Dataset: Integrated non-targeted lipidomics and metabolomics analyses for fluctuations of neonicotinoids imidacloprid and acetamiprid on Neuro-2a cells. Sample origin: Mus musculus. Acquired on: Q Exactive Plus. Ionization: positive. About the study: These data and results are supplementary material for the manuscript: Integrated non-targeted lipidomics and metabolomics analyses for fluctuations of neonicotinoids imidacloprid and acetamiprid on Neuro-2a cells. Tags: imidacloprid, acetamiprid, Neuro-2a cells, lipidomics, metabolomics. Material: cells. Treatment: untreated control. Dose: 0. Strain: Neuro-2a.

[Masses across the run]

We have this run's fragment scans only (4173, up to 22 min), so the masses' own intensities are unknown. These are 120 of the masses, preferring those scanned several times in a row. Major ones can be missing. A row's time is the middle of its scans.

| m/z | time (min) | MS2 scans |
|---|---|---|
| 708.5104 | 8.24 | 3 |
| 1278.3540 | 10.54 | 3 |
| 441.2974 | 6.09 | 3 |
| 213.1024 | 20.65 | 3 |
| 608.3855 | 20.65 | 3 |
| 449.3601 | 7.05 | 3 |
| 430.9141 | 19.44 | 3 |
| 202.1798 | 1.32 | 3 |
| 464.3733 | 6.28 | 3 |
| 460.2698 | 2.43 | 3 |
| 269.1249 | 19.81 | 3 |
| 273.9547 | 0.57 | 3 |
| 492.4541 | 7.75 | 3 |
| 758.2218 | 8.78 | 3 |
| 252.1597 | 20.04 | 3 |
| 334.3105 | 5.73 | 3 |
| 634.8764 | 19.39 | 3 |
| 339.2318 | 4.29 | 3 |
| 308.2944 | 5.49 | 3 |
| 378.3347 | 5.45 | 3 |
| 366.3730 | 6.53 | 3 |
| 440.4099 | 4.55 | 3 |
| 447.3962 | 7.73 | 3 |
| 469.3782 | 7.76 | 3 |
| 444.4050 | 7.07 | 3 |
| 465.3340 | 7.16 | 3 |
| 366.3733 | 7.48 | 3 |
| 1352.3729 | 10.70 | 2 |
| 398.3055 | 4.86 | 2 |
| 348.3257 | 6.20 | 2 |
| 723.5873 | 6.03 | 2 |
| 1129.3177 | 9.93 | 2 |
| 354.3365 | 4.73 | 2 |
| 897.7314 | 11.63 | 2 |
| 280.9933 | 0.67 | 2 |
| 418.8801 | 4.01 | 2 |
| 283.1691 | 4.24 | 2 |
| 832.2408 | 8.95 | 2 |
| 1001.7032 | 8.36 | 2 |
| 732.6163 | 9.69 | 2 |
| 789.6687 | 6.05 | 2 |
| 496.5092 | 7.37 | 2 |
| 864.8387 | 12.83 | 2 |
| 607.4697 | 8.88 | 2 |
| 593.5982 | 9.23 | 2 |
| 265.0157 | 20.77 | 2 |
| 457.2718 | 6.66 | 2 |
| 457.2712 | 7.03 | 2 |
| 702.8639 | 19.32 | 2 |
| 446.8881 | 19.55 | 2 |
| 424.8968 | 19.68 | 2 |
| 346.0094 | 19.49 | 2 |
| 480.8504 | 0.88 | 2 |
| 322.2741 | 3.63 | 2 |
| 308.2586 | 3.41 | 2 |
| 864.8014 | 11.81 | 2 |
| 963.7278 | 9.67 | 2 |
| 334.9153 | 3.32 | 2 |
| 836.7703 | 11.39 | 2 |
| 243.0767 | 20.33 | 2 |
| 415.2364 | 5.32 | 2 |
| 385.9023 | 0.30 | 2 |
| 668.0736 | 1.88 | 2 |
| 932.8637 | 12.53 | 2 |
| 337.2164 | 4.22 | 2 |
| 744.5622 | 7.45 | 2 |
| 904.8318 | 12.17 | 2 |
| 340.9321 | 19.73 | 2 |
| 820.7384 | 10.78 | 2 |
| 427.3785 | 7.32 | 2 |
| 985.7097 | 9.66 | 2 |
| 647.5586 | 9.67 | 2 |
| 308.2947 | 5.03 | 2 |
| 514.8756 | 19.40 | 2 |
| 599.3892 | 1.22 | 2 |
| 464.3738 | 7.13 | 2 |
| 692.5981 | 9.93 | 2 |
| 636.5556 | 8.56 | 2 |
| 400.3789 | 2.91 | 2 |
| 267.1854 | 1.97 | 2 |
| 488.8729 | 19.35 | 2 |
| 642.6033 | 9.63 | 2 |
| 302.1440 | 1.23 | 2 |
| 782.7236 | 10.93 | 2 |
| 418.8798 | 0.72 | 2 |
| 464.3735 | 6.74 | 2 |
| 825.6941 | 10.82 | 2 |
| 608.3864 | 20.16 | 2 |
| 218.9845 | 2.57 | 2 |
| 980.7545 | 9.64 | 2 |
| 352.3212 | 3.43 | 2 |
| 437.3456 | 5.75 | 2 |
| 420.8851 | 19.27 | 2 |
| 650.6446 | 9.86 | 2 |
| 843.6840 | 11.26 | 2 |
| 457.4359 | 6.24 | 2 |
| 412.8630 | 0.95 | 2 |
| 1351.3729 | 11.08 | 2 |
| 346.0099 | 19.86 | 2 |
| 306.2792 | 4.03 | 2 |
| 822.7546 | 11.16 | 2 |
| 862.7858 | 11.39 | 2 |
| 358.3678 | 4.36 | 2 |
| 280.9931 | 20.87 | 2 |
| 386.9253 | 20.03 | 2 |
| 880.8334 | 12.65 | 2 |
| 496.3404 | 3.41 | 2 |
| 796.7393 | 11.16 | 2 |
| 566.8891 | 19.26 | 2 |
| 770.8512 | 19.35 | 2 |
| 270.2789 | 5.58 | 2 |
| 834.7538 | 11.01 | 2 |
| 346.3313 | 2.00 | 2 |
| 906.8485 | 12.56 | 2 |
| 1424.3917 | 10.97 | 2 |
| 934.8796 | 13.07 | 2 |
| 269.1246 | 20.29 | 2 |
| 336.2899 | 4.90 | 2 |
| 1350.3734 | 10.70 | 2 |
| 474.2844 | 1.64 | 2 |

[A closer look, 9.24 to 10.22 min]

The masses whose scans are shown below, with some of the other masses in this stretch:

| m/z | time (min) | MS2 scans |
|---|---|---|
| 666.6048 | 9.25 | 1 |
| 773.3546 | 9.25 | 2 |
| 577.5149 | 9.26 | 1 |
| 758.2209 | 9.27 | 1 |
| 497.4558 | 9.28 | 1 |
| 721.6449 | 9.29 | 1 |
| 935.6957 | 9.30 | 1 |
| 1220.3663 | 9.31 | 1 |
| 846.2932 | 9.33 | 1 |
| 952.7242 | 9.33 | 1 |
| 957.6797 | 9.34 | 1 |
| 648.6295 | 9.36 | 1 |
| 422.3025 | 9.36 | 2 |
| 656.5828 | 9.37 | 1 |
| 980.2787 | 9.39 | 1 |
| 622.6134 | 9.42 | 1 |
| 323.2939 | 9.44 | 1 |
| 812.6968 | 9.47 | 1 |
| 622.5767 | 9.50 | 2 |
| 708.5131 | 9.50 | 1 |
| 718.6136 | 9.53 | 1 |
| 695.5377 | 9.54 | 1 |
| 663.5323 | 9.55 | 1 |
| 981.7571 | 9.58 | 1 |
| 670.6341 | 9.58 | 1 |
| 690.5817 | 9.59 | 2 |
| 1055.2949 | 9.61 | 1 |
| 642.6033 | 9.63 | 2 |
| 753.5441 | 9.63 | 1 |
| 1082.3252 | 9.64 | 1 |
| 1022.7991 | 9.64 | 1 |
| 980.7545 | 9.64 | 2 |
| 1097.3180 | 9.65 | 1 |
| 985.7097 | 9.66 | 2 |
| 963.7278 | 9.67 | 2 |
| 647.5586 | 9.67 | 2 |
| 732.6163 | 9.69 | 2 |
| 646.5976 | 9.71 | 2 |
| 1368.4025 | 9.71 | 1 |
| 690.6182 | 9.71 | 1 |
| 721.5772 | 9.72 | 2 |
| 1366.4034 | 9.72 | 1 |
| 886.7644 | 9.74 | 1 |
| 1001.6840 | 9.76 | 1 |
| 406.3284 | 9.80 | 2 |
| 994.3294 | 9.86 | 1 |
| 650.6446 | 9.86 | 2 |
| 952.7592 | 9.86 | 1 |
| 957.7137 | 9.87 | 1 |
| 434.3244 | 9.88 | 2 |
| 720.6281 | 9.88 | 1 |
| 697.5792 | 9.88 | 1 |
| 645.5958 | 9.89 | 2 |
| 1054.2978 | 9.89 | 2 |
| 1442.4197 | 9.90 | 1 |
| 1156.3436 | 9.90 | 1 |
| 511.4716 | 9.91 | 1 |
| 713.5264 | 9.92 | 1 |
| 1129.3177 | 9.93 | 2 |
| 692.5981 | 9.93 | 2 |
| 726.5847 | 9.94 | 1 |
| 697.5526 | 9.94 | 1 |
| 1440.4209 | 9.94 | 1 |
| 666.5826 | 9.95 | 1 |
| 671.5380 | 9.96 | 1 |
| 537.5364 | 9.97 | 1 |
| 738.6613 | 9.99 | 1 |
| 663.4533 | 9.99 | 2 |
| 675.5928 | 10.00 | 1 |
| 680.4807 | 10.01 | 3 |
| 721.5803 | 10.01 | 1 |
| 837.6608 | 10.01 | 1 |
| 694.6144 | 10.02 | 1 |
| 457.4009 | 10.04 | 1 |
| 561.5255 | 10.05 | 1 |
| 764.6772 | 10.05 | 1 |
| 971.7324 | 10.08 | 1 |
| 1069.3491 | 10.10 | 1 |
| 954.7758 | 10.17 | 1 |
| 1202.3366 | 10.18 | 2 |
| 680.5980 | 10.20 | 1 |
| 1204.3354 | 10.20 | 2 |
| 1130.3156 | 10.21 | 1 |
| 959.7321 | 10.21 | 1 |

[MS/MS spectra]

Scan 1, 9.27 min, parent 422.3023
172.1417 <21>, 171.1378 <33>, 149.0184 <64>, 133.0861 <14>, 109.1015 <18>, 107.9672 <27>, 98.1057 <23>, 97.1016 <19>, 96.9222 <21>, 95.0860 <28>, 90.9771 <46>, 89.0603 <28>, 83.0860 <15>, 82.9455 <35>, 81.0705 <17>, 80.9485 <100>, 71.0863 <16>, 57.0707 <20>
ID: By mass alone: 133.0861 C6H13O3+, 109.1015 C8H13+, 97.1016 C7H13+, 95.0860 C7H11+, 89.0603 C4H9O2+, 83.0860 C6H11+, 81.0705 C6H9+, 71.0863 C5H11+, 57.0707 C4H9+. Possible markers: 89.0603 (polyethylene glycol unit). No confident formula. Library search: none.

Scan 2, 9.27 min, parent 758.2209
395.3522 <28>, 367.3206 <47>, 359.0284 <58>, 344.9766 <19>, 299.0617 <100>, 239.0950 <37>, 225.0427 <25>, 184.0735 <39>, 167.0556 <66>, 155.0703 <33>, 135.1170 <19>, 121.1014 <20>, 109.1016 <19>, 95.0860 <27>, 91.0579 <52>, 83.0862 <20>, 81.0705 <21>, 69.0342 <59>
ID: Reads as siloxane background ion. (p = 0.95)

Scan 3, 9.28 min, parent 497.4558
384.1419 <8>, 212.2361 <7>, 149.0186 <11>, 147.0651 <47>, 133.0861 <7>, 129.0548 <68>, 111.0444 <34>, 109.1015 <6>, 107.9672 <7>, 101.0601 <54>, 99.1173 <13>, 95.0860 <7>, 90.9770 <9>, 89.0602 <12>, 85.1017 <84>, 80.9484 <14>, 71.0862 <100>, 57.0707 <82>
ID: By mass alone: 133.0861 C6H13O3+, 129.0548 C6H9O3+, 111.0444 C6H7O2+, 109.1015 C8H13+, 101.0601 C5H9O2+, 99.1173 C7H15+, 95.0860 C7H11+, 89.0602 C4H9O2+, 85.1017 C6H13+, 71.0862 C5H11+. No confident formula. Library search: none.

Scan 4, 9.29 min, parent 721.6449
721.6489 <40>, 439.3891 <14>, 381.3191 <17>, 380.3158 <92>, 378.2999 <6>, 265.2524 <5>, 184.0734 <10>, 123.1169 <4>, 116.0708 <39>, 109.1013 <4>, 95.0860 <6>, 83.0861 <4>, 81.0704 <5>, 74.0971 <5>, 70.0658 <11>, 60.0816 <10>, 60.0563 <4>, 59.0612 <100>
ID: Candidate ion formulas, none certain: C44H85N2O5+, score 0.78. Under C44H85N2O5+: fragment formulas: 439.3891 C26H51N2O3+, 380.3158 C23H42NO3+, 265.2524 C18H33O+, 116.0708 C5H10NO2+, 109.1013 C8H13+, 95.0860 C7H11+, 83.0861 C6H11+, 81.0704 C6H9+, 74.0971 C4H12N+, 70.0658 C4H8N+, 60.0816 C3H10N+, 59.0612 C2H7N2+. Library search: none.

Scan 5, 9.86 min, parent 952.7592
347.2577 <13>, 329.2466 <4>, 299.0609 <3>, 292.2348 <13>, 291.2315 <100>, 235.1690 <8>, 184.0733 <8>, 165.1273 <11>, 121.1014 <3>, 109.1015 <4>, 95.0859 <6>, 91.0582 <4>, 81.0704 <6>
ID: By mass alone: 95.0859 C7H11+, 81.0704 C6H9+. No confident formula. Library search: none.

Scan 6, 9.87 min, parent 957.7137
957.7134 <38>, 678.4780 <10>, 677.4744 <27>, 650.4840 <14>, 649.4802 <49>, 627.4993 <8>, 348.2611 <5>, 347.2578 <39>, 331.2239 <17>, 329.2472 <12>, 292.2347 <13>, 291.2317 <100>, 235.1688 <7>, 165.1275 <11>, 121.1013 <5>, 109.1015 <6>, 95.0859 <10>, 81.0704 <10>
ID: By mass alone: 165.1275 C11H17O+, 109.1015 C8H13+, 95.0859 C7H11+, 81.0704 C6H9+. No confident formula. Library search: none.

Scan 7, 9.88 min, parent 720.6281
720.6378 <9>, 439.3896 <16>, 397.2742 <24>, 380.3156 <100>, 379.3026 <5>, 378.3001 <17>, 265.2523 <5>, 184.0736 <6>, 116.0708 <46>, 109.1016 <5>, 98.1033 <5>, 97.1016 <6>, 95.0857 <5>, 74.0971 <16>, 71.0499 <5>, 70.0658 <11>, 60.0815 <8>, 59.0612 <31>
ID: By mass alone: 116.0708 C5H10NO2+, 97.1016 C7H13+, 74.0971 C4H12N+, 71.0499 C4H7O+, 70.0658 C4H8N+, 60.0815 C3H10N+. No confident formula. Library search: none.

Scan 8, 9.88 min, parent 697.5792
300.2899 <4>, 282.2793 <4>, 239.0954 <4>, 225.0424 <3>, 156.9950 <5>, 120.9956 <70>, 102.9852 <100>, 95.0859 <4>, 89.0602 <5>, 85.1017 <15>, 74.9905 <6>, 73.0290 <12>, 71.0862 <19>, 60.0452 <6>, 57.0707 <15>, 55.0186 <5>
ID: By mass alone: 85.1017 C6H13+, 73.0290 C3H5O2+, 71.0862 C5H11+, 60.0452 C2H6NO+. No confident formula. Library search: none.

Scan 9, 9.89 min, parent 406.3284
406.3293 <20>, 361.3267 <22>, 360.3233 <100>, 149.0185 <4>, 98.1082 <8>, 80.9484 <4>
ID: Ion formula C23H45NNaO3+; adduct and structure open. Another ion of the same compound would help confirm this.

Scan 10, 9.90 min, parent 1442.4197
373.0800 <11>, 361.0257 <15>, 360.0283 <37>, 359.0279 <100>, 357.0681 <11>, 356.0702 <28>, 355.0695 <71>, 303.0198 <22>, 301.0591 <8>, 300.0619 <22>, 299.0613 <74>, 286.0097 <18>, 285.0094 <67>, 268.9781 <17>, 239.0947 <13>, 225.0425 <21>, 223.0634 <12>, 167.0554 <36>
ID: Reads as siloxane background ion. (p = 0.95)

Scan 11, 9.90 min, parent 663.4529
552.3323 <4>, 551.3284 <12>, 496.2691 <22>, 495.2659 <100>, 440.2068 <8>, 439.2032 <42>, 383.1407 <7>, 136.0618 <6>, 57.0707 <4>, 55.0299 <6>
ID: [M+H]+ of C42H63O4P, probably Tris(2,4-di-tert-butylphenyl)phosphate, CC(C)(C)c1ccc(OP(=O)(Oc2ccc(C(C)(C)C)cc2C(C)(C)C)Oc2ccc(C(C)(C)C)cc2C(C)(C)C)c(C(C)(C)C)c1. (p = 0.81). Class: Organic phosphoric acids and derivatives.
Ranked candidates for C42H63O4P [M+H]+:
  Tris(2,4-di-tert-butylphenyl)phosphate, CC(C)(C)c1ccc(OP(=O)(Oc2ccc(C(C)(C)C)cc2C(C)(C)C)Oc2ccc(C(C)(C)C)cc2C(C)(C)C)c(C(C)(C)C)c1 0.81
  other 0.19
Peak assignments:
  383.1407 = C22H24O4P+
  439.2032 = C26H32O4P+
  495.2659 = C30H40O4P+ (loss of C12H24)
  551.3284 = C34H48O4P+ (loss of C8H16)

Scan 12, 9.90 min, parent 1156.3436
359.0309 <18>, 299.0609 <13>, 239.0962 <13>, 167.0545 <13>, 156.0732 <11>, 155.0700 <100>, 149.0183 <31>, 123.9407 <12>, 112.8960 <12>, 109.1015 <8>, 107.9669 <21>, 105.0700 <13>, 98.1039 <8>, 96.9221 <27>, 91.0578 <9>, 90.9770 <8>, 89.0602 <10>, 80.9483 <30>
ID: By mass alone: 109.1015 C8H13+, 105.0700 C8H9+, 89.0602 C4H9O2+. No confident formula. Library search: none.

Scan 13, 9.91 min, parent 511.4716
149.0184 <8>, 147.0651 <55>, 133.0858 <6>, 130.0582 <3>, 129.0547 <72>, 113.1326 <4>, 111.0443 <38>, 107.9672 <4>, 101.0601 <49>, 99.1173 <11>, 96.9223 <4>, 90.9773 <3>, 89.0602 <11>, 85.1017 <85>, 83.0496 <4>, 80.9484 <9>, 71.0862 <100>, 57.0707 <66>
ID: Ion formula C32H63O4+; adduct and structure open. (p = 0.94). Class: Fatty Acyls. This scan alone may not settle the call.
Peak assignments:
  57.0707 = C4H9+
  71.0862 = C5H11+
  85.1017 = C6H13+
  99.1173 = C7H15+
  101.0601 = C5H9O2+
  111.0443 = C6H7O2+
  113.1326 = C8H17+
  129.0547 = C6H9O3+
  147.0651 = C6H11O4+

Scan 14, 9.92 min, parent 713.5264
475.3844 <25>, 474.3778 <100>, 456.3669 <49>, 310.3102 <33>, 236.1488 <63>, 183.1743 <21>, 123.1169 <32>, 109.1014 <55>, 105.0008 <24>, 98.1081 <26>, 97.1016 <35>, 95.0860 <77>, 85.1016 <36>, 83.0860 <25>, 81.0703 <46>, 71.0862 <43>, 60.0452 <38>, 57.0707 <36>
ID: By mass alone: 109.1014 C8H13+, 97.1016 C7H13+, 95.0860 C7H11+, 85.1016 C6H13+, 83.0860 C6H11+, 81.0703 C6H9+, 71.0862 C5H11+. No confident formula. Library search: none.

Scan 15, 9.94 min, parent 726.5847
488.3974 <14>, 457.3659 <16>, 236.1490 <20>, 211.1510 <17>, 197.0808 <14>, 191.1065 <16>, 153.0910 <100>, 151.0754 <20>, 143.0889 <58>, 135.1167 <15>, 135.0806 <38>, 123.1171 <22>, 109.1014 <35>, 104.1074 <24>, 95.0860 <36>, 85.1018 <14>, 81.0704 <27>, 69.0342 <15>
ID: By mass alone: 135.1167 C10H15+, 135.0806 C9H11O+, 109.1014 C8H13+, 104.1074 C5H14NO+, 95.0860 C7H11+, 85.1018 C6H13+, 81.0704 C6H9+, 69.0342 C4H5O+. Possible markers: 104.1074 (choline). No confident formula. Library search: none.

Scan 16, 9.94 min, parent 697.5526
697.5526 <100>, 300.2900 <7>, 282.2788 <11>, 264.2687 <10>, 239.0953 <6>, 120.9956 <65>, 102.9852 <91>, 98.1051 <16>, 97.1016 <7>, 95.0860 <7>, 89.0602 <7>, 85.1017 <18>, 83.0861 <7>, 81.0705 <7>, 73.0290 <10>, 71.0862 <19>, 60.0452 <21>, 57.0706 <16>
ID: By mass alone: 97.1016 C7H13+, 95.0860 C7H11+, 89.0602 C4H9O2+, 85.1017 C6H13+, 83.0861 C6H11+, 81.0705 C6H9+, 73.0290 C3H5O2+, 71.0862 C5H11+, 60.0452 C2H6NO+, 57.0706 C4H9+. No confident formula. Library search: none.

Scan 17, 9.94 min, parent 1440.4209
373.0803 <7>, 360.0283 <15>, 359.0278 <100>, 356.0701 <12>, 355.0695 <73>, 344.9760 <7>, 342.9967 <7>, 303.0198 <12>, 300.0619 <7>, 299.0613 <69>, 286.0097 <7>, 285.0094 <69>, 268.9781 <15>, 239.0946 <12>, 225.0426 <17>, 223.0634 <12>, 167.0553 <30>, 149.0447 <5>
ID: Reads as siloxane background ion. (p = 0.95)

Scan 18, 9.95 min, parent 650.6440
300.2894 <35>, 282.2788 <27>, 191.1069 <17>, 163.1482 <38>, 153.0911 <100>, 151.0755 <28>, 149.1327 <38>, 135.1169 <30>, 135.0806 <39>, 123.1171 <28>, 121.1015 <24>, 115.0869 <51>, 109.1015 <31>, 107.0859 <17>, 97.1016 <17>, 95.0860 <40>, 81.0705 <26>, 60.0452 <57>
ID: A weak lead: Cer 42:1;O2, C42H83NO3, [M+H]+. This scan alone may not settle the call. (p = 0.63).
Peak assignments:
  60.0452 = C2H6NO+
  81.0705 = C6H9+
  95.0860 = C7H11+
  97.1016 = C7H13+
  107.0859 = C8H11+
  109.1015 = C8H13+
  135.0806 = C9H11O+
  135.1169 = C10H15+
  149.1327 = C11H17+
  151.0755 = C9H11O2+
  153.0911 = C9H13O2+
  163.1482 = C12H19+
  300.2894 = C18H38NO2+

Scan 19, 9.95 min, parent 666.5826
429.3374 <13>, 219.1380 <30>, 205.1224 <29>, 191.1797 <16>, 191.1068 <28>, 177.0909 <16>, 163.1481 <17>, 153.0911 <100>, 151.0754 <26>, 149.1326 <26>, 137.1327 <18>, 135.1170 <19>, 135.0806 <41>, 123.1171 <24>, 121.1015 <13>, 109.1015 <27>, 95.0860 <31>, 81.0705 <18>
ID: Best ion formula, uncertain: C44H76NO3+. (p = 0.65).
Ranked candidates for C44H72O3 [M+NH4]+:
  CCCCCCCCCCCCCCCC(=O)Oc1cc2c(c(C)c1C)OC(C)(CCC=C(C)CCC=C(C)CCC=C(C)C)CC2 (in silico) 0.14
  other 0.86
Peak assignments:
  81.0705 = C6H9+
  95.0860 = C7H11+
  109.1015 = C8H13+
  135.0806 = C9H11O+
  135.1170 = C10H15+
  137.1327 = C10H17+
  149.1326 = C11H17+
  151.0754 = C9H11O2+
  153.0911 = C9H13O2+
  163.1481 = C12H19+
  177.0909 = C11H13O2+
  191.1068 = C12H15O2+
  191.1797 = C14H23+
  205.1224 = C13H17O2+
  219.1380 = C14H19O2+
  429.3374 = C28H45O3+

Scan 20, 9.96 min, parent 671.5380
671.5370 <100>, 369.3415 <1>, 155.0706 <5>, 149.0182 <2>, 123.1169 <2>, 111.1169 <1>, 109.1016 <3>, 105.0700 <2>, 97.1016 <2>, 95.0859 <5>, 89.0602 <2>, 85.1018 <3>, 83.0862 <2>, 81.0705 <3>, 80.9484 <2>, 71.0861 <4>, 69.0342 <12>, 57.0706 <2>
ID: By mass alone: 155.0706 C8H11O3+, 111.1169 C8H15+, 109.1016 C8H13+, 105.0700 C8H9+, 97.1016 C7H13+, 95.0859 C7H11+, 89.0602 C4H9O2+, 85.1018 C6H13+, 83.0862 C6H11+, 81.0705 C6H9+, 71.0861 C5H11+, 69.0342 C4H5O+, 57.0706 C4H9+. Possible markers: 89.0602 (polyethylene glycol unit). Candidate ion formulas, none certain: C46H71O3+, score 0.16. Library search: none.

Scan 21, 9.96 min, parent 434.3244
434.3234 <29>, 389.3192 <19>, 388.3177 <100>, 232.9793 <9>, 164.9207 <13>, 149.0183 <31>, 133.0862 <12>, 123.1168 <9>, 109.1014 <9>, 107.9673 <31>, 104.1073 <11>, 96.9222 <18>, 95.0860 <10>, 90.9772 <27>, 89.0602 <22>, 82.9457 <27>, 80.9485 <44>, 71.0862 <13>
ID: By mass alone: 133.0862 C6H13O3+, 109.1014 C8H13+, 104.1073 C5H14NO+, 95.0860 C7H11+, 89.0602 C4H9O2+, 71.0862 C5H11+. Possible markers: 89.0602 (polyethylene glycol unit). No confident formula. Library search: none.

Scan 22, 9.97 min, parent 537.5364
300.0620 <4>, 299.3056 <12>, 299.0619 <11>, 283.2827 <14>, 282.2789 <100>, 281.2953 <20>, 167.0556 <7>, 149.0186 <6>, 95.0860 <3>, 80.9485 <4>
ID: [M+H]+ of C34H68N2O2; a weak lead is N-[2-(hexadecanoylamino)ethyl]hexadecanamide, CCCCCCCCCCCCCCCC(=O)NCCNC(=O)CCCCCCCCCCCCCCC or something close to it. (p = 0.64). Class: Fatty Acyls.
Peak assignments:
  281.2953 = C18H37N2+
  282.2789 = C18H36NO+
  299.3056 = C18H39N2O+

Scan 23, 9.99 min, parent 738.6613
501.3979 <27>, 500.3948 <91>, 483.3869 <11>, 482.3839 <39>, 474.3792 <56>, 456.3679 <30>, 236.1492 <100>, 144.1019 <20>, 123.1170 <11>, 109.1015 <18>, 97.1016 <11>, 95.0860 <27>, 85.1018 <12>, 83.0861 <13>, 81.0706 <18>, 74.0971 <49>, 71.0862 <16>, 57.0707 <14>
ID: Candidate ion formulas, none certain: C45H88NO6+, score 0.80. Under C45H88NO6+: peaks explained: 500.3948 C28H54NO6+, 482.3839 C28H52NO5+, 474.3792 C26H52NO6+, 236.1492 C10H22NO5+, 109.1015 C8H13+, 97.1016 C7H13+, 95.0860 C7H11+, 85.1018 C6H13+, 83.0861 C6H11+, 81.0706 C6H9+, 71.0862 C5H11+, 57.0707 C4H9+. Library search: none.

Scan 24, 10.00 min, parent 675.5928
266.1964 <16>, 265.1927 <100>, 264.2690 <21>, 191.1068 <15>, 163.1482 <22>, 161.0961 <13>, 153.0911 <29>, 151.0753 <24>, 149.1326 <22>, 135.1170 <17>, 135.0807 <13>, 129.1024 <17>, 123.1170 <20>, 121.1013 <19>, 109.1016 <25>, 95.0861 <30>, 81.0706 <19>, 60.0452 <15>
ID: By mass alone: 163.1482 C12H19+, 149.1326 C11H17+, 135.1170 C10H15+, 135.0807 C9H11O+, 129.1024 C6H13N2O+, 109.1016 C8H13+, 95.0861 C7H11+, 81.0706 C6H9+, 60.0452 C2H6NO+. No confident formula. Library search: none.

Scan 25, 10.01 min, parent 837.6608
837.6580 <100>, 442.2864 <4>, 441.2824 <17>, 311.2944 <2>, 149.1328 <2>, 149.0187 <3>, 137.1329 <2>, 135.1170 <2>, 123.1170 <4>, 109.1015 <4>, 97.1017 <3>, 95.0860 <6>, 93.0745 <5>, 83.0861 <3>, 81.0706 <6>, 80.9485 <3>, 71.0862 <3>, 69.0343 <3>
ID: [M+Na]+ of C51H90O7; probably Sitoindoside I, CCCCCCCCCCCCCCCC(=O)OCC1OC(OC2CCC3(C)C(=CCC4C3CCC3(C)C(C(C)CCC(CC)C(C)C)CCC43)C2)C(O)C(O)C1O or a near isomer. Another ion of the same compound would help confirm this. (p = 0.82).
Peak assignments:
  69.0343 = C4H5O+
  71.0862 = C5H11+
  81.0706 = C6H9+
  83.0861 = C6H11+
  95.0860 = C7H11+
  97.1017 = C7H13+
  109.1015 = C8H13+
  135.1170 = C10H15+
  137.1329 = C10H17+
  149.1328 = C11H17+
  311.2944 = C20H39O2+
  441.2824 = C22H42NaO7+
  837.6580 = precursor

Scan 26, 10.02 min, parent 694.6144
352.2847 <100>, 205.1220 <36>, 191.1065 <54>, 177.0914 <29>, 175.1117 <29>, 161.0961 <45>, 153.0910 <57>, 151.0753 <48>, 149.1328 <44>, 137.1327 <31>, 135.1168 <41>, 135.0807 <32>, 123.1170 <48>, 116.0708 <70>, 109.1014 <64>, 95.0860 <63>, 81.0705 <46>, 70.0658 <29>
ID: By mass alone: 149.1328 C11H17+, 137.1327 C10H17+, 135.1168 C10H15+, 135.0807 C9H11O+, 116.0708 C5H10NO2+, 109.1014 C8H13+, 95.0860 C7H11+, 81.0705 C6H9+, 70.0658 C4H8N+. Possible markers: 70.0658 (proline immonium). Candidate ion formulas, none certain: C46H80NO3+, score 0.49. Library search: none.

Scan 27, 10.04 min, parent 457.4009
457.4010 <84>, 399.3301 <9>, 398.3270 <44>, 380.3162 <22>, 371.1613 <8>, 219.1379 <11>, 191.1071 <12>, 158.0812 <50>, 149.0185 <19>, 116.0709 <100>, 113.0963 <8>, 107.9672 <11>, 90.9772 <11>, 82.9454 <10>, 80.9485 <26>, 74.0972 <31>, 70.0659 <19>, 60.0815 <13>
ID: By mass alone: 116.0709 C5H10NO2+, 113.0963 C7H13O+, 74.0972 C4H12N+, 70.0659 C4H8N+, 60.0815 C3H10N+. Possible markers: 70.0659 (proline immonium). Candidate ion formulas, none certain: C26H53N2O4+, score 0.20. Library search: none.

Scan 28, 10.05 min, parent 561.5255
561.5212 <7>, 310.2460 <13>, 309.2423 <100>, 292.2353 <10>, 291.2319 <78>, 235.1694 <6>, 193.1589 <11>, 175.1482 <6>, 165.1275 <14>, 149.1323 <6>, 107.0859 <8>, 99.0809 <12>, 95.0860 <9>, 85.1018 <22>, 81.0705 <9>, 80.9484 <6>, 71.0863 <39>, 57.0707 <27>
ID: By mass alone: 165.1275 C11H17O+, 149.1323 C11H17+, 107.0859 C8H11+, 99.0809 C6H11O+, 95.0860 C7H11+, 85.1018 C6H13+, 81.0705 C6H9+, 71.0863 C5H11+. Candidate ion formulas, none certain: C37H69O3+, score 0.47. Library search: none.

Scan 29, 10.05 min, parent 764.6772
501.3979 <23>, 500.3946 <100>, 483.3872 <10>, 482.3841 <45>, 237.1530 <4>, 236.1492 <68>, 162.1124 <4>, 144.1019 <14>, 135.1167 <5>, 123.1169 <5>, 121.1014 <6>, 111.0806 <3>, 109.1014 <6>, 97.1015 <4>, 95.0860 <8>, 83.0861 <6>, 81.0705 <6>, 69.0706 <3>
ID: By mass alone: 135.1167 C10H15+, 109.1014 C8H13+, 95.0860 C7H11+, 83.0861 C6H11+, 81.0705 C6H9+. No confident formula. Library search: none.

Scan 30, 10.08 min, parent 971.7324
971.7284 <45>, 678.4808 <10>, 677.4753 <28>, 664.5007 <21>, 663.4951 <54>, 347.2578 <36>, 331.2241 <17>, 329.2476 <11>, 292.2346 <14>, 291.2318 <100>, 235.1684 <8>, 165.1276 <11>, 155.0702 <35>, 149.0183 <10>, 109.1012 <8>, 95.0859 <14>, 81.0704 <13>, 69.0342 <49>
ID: By mass alone: 165.1276 C11H17O+, 109.1012 C8H13+, 95.0859 C7H11+, 81.0704 C6H9+, 69.0342 C4H5O+. No confident formula. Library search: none.

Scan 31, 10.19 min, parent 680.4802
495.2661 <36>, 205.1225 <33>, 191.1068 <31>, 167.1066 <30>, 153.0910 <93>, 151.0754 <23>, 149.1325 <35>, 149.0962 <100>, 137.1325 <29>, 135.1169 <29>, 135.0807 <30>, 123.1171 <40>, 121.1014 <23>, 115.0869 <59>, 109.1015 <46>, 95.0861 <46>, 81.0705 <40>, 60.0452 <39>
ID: Best ion formula, uncertain: C42H67NO4P+. Another ion of the same compound would help confirm this. (p = 0.56).
Peak assignments:
  81.0705 = C6H9+
  95.0861 = C7H11+
  109.1015 = C8H13+
  135.0807 = C9H11O+
  135.1169 = C10H15+
  137.1325 = C10H17+
  149.0962 = C10H13O+
  149.1325 = C11H17+
  495.2661 = C30H40O4P+ (loss of C12H27N)

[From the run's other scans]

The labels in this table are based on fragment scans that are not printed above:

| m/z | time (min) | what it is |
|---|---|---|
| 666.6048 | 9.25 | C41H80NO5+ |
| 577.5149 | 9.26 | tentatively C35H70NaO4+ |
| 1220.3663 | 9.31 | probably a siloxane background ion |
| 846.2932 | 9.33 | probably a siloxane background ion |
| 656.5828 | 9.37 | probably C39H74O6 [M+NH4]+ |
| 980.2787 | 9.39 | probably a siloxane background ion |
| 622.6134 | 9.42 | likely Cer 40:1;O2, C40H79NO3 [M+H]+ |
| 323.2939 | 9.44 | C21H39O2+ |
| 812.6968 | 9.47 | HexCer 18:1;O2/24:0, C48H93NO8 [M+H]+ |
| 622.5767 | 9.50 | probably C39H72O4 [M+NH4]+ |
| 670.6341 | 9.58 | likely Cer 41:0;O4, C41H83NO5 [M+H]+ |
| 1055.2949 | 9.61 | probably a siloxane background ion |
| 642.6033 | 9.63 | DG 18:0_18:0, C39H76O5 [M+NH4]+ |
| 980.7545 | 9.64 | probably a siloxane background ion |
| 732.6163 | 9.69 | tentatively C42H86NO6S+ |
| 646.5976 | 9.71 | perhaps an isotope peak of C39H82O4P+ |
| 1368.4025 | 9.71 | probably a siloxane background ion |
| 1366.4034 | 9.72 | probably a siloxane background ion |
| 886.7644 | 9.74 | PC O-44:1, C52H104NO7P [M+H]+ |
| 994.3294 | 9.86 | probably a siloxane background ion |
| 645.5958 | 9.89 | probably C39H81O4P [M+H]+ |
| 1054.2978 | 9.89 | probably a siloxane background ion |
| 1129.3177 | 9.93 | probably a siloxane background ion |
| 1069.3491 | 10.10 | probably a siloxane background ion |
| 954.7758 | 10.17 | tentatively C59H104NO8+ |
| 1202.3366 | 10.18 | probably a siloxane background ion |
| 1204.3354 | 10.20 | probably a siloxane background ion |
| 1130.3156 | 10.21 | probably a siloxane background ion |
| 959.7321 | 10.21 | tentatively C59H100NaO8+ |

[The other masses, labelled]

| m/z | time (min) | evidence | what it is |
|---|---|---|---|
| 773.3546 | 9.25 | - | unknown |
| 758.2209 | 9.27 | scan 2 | probably a siloxane background ion |
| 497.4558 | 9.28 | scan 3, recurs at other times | unknown (perhaps background, or a peak's tail) |
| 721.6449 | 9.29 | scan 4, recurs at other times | unknown (perhaps background, or a peak's tail) |
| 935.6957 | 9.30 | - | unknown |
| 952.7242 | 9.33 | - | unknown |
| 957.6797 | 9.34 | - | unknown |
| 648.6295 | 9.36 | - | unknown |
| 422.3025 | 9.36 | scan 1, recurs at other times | unknown (perhaps background, or a peak's tail) |
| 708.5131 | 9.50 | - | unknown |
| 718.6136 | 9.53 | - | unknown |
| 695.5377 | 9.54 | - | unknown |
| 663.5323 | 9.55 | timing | probably [M+K]+ of the molecule that gives 642.6033 (DG 18:0_18:0) |
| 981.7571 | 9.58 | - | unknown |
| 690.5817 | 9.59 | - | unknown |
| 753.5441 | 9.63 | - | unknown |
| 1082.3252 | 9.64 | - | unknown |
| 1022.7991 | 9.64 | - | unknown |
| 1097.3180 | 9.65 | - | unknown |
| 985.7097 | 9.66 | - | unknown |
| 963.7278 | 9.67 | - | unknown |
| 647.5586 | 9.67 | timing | probably [M+Na]+ of the molecule that gives 642.6033 (DG 18:0_18:0) |
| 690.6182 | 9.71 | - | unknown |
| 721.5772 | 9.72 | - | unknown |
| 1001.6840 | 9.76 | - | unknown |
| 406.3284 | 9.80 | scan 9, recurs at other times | probably C23H45NNaO3+ (perhaps background, or a peak's tail) |
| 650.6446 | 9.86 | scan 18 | tentatively Cer 42:1;O2, C42H83NO3 [M+H]+ |
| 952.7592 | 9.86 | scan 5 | unknown |
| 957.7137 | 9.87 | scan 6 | unknown |
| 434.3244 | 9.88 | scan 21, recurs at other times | unknown (perhaps background, or a peak's tail) |
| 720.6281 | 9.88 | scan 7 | unknown |
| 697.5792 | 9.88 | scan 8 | unknown |
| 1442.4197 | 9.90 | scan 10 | probably a siloxane background ion |
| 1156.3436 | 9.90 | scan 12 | unknown |
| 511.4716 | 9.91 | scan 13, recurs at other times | probably C32H63O4+ (perhaps background, or a peak's tail) |
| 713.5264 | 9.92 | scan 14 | unknown |
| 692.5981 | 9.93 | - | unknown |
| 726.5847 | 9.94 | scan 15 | unknown |
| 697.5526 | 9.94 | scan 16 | unknown |
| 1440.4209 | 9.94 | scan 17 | probably a siloxane background ion |
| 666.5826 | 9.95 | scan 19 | tentatively C44H76NO3+ |
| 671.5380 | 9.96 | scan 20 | unknown |
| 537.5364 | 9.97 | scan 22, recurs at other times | tentatively N-[2-(hexadecanoylamino)ethyl]hexadecanamide or an isomer, C34H68N2O2 [M+H]+, usually a lab contaminant (perhaps background, or a peak's tail) |
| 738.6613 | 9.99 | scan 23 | unknown |
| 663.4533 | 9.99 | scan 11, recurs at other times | likely Tris(2,4-di-tert-butylphenyl)phosphate, C42H63O4P [M+H]+, usually a lab contaminant (perhaps background, or a peak's tail) |
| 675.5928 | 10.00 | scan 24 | unknown |
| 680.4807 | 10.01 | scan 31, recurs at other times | tentatively C42H67NO4P+ (perhaps background, or a peak's tail) |
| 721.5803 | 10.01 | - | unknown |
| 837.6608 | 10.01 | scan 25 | likely Sitoindoside I or an isomer, C51H90O7 [M+Na]+ |
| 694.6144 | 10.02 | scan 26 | unknown |
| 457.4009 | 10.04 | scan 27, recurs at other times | unknown (perhaps background, or a peak's tail) |
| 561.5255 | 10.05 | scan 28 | unknown |
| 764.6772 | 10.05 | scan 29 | unknown |
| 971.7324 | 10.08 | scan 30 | unknown |
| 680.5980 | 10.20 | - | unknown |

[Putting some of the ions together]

- At 9.63 min, 3 masses probably come from one molecule, DG 18:0_18:0 (C39H76O5): 642.6033 [M+NH4]+, 647.5586 [M+Na]+ and 663.5323 [M+K]+.